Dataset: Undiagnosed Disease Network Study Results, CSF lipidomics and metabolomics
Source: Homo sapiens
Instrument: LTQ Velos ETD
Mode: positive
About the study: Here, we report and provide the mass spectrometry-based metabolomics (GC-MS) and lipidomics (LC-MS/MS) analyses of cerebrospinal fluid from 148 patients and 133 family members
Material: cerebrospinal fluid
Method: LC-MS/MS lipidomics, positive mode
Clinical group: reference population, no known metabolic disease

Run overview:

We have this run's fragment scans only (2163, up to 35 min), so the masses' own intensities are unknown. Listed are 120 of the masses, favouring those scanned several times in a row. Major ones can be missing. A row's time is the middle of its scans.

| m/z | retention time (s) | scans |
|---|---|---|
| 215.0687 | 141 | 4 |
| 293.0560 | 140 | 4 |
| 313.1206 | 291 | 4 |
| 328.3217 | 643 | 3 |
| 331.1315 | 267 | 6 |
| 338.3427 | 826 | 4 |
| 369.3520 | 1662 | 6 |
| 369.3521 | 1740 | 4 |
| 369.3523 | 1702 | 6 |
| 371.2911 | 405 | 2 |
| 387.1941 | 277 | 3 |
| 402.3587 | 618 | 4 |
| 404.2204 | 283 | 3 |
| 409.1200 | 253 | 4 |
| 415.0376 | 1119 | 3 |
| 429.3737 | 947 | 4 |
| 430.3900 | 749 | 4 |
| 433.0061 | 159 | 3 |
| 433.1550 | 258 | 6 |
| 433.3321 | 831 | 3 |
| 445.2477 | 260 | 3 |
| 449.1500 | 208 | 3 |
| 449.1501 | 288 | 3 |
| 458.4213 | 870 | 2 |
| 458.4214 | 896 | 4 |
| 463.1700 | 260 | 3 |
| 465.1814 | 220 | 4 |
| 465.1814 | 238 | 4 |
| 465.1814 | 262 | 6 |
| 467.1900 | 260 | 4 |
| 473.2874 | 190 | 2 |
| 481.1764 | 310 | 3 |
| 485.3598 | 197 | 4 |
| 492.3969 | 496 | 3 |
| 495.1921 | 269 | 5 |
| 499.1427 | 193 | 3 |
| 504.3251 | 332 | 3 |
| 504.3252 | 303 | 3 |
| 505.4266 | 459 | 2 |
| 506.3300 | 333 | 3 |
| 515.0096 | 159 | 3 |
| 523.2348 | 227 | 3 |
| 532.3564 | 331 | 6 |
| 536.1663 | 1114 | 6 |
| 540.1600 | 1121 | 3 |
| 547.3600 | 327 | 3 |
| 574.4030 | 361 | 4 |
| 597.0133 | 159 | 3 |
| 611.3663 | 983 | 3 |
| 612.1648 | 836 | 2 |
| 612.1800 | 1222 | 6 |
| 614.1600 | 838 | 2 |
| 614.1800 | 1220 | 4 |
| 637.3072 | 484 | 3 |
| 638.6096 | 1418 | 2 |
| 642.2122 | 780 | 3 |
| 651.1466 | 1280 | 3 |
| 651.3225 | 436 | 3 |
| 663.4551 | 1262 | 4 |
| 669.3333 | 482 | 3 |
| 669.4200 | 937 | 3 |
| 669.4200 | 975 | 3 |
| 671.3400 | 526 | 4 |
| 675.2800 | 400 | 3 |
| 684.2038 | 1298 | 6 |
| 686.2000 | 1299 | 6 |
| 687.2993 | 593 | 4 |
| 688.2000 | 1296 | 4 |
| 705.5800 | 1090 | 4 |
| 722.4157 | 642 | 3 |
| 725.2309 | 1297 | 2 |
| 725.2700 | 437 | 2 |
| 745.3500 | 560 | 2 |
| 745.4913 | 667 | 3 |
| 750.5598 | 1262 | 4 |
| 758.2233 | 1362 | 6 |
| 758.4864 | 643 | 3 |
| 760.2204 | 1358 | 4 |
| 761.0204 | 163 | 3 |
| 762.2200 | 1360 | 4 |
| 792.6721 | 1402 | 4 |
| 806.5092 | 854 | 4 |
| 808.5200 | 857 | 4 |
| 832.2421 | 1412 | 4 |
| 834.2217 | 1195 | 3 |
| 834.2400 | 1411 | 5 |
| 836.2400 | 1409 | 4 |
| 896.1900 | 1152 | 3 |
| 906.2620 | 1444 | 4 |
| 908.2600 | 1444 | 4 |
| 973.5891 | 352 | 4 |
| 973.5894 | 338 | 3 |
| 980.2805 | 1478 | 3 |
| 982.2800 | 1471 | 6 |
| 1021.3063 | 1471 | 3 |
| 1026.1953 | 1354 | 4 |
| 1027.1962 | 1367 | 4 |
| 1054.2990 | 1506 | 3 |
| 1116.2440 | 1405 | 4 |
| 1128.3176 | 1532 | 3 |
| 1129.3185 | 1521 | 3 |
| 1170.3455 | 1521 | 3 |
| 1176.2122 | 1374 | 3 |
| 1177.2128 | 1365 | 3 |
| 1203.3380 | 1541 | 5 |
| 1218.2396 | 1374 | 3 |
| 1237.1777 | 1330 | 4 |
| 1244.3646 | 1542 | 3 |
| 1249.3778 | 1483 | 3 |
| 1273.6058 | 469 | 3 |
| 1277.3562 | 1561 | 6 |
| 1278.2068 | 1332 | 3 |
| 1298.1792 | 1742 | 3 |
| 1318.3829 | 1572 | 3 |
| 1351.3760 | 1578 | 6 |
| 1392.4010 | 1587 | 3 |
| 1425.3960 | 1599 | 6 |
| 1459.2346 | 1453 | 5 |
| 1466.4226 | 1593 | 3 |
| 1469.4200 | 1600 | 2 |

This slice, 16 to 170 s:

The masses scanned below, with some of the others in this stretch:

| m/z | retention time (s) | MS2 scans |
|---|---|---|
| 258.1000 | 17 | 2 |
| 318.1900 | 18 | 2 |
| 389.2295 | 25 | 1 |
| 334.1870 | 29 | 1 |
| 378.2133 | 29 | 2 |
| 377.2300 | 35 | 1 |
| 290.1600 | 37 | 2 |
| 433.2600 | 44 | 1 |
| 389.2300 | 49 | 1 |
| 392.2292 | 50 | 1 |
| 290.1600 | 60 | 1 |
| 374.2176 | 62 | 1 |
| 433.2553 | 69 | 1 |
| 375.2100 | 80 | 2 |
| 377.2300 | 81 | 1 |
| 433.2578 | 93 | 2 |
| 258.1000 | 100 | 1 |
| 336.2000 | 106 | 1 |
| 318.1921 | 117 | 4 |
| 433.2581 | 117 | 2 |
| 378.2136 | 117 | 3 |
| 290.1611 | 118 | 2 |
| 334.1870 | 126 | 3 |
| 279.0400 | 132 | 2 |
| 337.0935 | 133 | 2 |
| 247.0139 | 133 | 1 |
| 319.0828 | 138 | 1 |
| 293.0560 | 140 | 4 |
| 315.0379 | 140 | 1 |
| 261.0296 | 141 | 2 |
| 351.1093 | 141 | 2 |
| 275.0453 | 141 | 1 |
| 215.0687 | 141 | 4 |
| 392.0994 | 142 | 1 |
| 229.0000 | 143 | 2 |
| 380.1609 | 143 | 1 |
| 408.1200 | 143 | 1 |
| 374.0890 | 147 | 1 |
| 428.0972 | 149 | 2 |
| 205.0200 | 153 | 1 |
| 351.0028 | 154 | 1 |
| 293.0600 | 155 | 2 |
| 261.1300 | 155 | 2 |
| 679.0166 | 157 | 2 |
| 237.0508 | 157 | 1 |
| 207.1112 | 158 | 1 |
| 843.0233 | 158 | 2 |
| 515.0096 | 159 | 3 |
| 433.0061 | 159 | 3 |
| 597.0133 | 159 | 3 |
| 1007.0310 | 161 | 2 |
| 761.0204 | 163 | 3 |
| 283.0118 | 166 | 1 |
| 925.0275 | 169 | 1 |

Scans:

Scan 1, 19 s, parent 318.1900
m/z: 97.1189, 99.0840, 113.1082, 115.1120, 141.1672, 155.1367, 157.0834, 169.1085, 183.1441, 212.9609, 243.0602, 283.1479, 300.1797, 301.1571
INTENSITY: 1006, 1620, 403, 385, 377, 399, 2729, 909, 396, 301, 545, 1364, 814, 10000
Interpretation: Ion formula C15H28NO6+; adduct and structure open. A better scan would help confirm this. Some main peaks are unassigned, so the spectrum may be mixed.

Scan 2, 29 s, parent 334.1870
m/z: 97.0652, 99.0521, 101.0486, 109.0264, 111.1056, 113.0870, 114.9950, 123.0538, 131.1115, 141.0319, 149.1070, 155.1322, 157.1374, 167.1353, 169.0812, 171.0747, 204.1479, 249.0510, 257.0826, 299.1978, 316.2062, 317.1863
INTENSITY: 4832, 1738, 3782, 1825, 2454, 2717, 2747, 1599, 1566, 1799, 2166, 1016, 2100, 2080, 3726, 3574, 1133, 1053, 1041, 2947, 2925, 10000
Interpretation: Ion formula probably C15H28NO7+. This spectrum alone may not be enough to confirm it. Some main peaks are unassigned, so the spectrum may be mixed.

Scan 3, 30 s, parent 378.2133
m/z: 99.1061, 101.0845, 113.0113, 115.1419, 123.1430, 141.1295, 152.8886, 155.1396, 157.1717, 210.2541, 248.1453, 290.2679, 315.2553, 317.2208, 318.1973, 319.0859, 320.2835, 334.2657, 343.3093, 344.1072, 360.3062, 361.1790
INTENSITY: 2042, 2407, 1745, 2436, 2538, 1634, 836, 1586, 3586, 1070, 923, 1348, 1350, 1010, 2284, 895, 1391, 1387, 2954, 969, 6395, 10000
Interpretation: Ion formula probably C17H32NO8+. A better scan would help confirm this. Some main peaks are unassigned, so the spectrum may be mixed.

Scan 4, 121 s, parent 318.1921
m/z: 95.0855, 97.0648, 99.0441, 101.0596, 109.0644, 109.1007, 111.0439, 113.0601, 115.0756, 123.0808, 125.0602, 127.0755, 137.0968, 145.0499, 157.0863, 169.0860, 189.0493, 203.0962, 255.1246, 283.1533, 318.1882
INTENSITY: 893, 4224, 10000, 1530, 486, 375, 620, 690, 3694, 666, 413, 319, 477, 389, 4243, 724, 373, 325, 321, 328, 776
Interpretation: Likely formula C15H24O6 ([M+NH4]+, ion C15H28NO6+). Confidence 0.87.
Ranked candidates for C15H24O6 [M+NH4]+:
  CC=COC1C(C2COC(C)(C)O2)OC2OC(C)(C)OC21: 0.11
  not listed: 0.89

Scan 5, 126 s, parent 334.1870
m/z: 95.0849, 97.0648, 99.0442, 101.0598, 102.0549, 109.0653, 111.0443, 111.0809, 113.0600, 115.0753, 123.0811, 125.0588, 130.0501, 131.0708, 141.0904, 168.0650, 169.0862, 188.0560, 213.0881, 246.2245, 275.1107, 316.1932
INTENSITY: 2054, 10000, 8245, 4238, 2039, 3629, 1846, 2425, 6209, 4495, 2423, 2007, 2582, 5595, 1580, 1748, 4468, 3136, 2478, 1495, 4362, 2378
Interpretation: Ion formula C15H28NO7+; adduct and structure open. A better scan would help confirm this. Confidence 0.95.

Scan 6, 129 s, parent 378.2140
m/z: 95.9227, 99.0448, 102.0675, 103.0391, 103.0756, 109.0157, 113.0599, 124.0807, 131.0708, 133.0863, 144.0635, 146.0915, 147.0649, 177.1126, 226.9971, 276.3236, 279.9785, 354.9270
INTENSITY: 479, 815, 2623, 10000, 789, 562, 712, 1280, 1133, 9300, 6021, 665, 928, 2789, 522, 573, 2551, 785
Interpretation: Ion formula probably C17H32NO8+. A better scan would help confirm this. Confidence 0.60.

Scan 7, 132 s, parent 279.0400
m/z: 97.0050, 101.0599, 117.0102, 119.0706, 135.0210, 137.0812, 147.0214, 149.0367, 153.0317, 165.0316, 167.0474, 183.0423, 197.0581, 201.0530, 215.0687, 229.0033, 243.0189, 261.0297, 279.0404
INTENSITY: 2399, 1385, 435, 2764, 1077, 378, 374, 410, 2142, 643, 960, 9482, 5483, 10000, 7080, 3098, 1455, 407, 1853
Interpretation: Mass differences fit 2 H2O to 243.0189. Low-mass fragments fit 119.0706 C5H11O3+. Formula candidates: C6H17O8P2+, score 0.70; C11H13NaO5P+, score 0.09. The first would be C6H16O8P2 as [M+H]+.

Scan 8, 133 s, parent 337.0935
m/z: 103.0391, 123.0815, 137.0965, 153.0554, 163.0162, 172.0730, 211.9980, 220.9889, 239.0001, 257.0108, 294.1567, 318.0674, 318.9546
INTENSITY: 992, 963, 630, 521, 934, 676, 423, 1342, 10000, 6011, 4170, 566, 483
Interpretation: Low-mass fragments fit 153.0554 C8H9O3+, 137.0965 C9H13O+, 103.0391 C4H7O3+.

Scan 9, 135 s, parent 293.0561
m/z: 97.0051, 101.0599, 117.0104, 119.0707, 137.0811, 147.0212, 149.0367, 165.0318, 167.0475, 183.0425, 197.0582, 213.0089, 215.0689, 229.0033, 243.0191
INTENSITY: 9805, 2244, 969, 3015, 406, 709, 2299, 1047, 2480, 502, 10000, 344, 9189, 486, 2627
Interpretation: Low-mass fragments fit 119.0707 C5H11O3+, 101.0599 C5H9O2+. Formula candidates: C7H19O8P2+, score 0.12.

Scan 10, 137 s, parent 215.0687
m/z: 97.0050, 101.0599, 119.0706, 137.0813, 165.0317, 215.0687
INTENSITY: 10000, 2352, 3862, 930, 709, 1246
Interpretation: Ion formula probably C6H16O6P+. Confidence 0.68. Class: Organic phosphonic acids and derivatives.

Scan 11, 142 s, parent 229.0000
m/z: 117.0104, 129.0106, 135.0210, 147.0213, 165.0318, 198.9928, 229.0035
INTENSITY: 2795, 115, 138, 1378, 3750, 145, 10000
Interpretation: Reads as calcium adduct ion (CaC3H8N3O5Na+). Confidence 0.56.

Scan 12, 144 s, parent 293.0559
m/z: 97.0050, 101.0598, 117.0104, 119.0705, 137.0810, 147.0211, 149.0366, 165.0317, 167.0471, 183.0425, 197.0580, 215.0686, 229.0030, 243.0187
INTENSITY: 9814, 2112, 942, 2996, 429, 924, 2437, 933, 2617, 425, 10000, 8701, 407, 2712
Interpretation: Low-mass fragments fit 119.0705 C5H11O3+, 101.0598 C5H9O2+. Formula candidates: C7H19O8P2+, score 0.30.

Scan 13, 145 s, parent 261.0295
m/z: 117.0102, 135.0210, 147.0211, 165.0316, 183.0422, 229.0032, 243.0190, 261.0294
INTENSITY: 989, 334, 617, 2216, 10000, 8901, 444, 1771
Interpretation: Likely metal adduct ion. Confidence 0.72.

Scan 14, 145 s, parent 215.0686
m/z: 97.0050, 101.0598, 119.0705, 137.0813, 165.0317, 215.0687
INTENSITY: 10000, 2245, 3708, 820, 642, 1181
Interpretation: Fragments: 119.0705 C5H11O3+, 97.0050 CH6O3P+. Ion formula probably C6H16O6P+. Confidence 0.68. Class: Organic phosphonic acids and derivatives.

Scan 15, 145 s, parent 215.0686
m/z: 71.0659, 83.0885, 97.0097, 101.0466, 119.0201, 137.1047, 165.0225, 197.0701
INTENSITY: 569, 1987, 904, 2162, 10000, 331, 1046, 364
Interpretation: Ion formula probably C11H12NaO3+. A better scan would help confirm this. Some main peaks are unassigned, so the spectrum may be mixed.

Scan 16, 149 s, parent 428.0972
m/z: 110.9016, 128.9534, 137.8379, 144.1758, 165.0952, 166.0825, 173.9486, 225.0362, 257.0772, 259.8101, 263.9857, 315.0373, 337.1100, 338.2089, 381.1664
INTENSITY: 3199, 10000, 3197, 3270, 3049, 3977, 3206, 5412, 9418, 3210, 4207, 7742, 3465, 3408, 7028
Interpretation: Ion formula probably C21H23BrN3O2+. A better scan would help confirm this.

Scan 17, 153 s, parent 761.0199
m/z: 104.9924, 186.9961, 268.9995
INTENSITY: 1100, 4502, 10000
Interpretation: Reads as salt cluster ion (C18H27O18Na10+). Confidence 0.85.

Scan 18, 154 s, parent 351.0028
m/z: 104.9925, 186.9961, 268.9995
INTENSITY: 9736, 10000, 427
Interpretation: Reads as salt cluster ion (C8H12O8Na5+). Confidence 0.97.

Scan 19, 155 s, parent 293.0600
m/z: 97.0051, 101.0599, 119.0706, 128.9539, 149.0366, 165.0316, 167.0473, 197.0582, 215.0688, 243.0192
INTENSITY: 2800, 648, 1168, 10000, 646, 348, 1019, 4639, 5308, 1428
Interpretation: Low-mass fragments fit 101.0599 C5H9O2+.

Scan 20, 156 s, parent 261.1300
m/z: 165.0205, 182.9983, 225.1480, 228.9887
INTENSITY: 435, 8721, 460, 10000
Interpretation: Ion formula probably C10H22NaO6+. This ion alone may not settle the call. Some main peaks are unassigned, so the spectrum may be mixed.

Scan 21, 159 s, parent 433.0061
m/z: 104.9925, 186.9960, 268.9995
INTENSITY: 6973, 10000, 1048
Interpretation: Reads as salt cluster ion (C10H15O10Na6+). Confidence 0.87.

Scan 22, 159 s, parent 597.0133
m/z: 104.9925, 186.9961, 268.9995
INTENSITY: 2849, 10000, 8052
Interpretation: Reads as salt cluster ion (C14H21O14Na8+). Confidence 0.94.

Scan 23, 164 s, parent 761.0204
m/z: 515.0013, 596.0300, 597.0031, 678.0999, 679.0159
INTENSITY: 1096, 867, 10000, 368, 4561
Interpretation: Reads as salt cluster ion (C18H27O18Na10+). A better scan would help confirm this. Confidence 0.84.

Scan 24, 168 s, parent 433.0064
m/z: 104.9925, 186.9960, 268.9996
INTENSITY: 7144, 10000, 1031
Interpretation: Reads as salt cluster ion (C10H15O10Na6+). Confidence 0.87.

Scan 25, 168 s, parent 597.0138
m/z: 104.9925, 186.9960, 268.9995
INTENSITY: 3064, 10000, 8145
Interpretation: Reads as salt cluster ion (C14H21O14Na8+). Confidence 0.94.

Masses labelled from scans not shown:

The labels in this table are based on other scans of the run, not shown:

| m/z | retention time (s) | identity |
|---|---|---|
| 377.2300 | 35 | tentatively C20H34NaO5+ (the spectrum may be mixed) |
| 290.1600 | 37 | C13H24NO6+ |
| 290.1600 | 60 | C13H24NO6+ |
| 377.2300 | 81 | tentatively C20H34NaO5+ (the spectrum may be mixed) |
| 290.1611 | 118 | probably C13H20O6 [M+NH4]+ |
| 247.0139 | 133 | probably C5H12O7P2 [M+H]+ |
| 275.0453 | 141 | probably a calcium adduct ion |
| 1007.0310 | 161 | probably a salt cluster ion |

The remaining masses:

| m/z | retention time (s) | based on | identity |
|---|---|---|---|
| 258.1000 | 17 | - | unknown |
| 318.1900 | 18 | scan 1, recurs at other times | probably C15H28NO6+ (the spectrum may be mixed) (perhaps background, or a peak's tail) |
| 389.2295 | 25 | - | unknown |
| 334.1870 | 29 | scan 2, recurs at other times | tentatively C15H28NO7+ (the spectrum may be mixed) (perhaps background, or a peak's tail) |
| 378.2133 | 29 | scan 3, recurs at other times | tentatively C17H32NO8+ (the spectrum may be mixed) (perhaps background, or a peak's tail) |
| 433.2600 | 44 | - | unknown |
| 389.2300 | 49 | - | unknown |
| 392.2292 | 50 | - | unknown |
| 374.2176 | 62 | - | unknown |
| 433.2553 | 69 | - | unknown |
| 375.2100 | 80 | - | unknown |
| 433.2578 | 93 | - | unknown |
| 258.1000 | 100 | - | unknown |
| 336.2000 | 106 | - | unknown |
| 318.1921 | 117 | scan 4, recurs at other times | probably C15H24O6 [M+NH4]+ (perhaps background, or a peak's tail) |
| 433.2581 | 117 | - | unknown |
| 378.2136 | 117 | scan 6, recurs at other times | tentatively C17H32NO8+ (perhaps background, or a peak's tail) |
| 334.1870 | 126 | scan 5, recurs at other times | probably C15H28NO7+ (perhaps background, or a peak's tail) |
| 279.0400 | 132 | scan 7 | unknown |
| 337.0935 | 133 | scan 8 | unknown |
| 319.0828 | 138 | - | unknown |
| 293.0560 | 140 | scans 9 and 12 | unknown |
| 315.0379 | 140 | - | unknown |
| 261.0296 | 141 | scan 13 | probably a metal adduct ion |
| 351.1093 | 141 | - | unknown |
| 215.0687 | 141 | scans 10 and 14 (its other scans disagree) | tentatively C6H16O6P+ |
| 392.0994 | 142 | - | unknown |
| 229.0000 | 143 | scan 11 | probably a calcium adduct ion |
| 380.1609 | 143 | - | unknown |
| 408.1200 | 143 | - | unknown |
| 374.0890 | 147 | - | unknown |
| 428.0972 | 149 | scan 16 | tentatively C21H23BrN3O2+ |
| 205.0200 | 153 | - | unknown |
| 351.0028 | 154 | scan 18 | probably a salt cluster ion |
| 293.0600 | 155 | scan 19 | unknown |
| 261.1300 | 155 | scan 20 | tentatively C10H22NaO6+ (the spectrum may be mixed) |
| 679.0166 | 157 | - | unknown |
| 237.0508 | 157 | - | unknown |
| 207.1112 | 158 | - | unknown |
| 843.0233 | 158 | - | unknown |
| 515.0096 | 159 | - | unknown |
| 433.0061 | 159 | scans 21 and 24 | probably a salt cluster ion |
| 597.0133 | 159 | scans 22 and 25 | probably a salt cluster ion |
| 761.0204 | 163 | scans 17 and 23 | probably a salt cluster ion |
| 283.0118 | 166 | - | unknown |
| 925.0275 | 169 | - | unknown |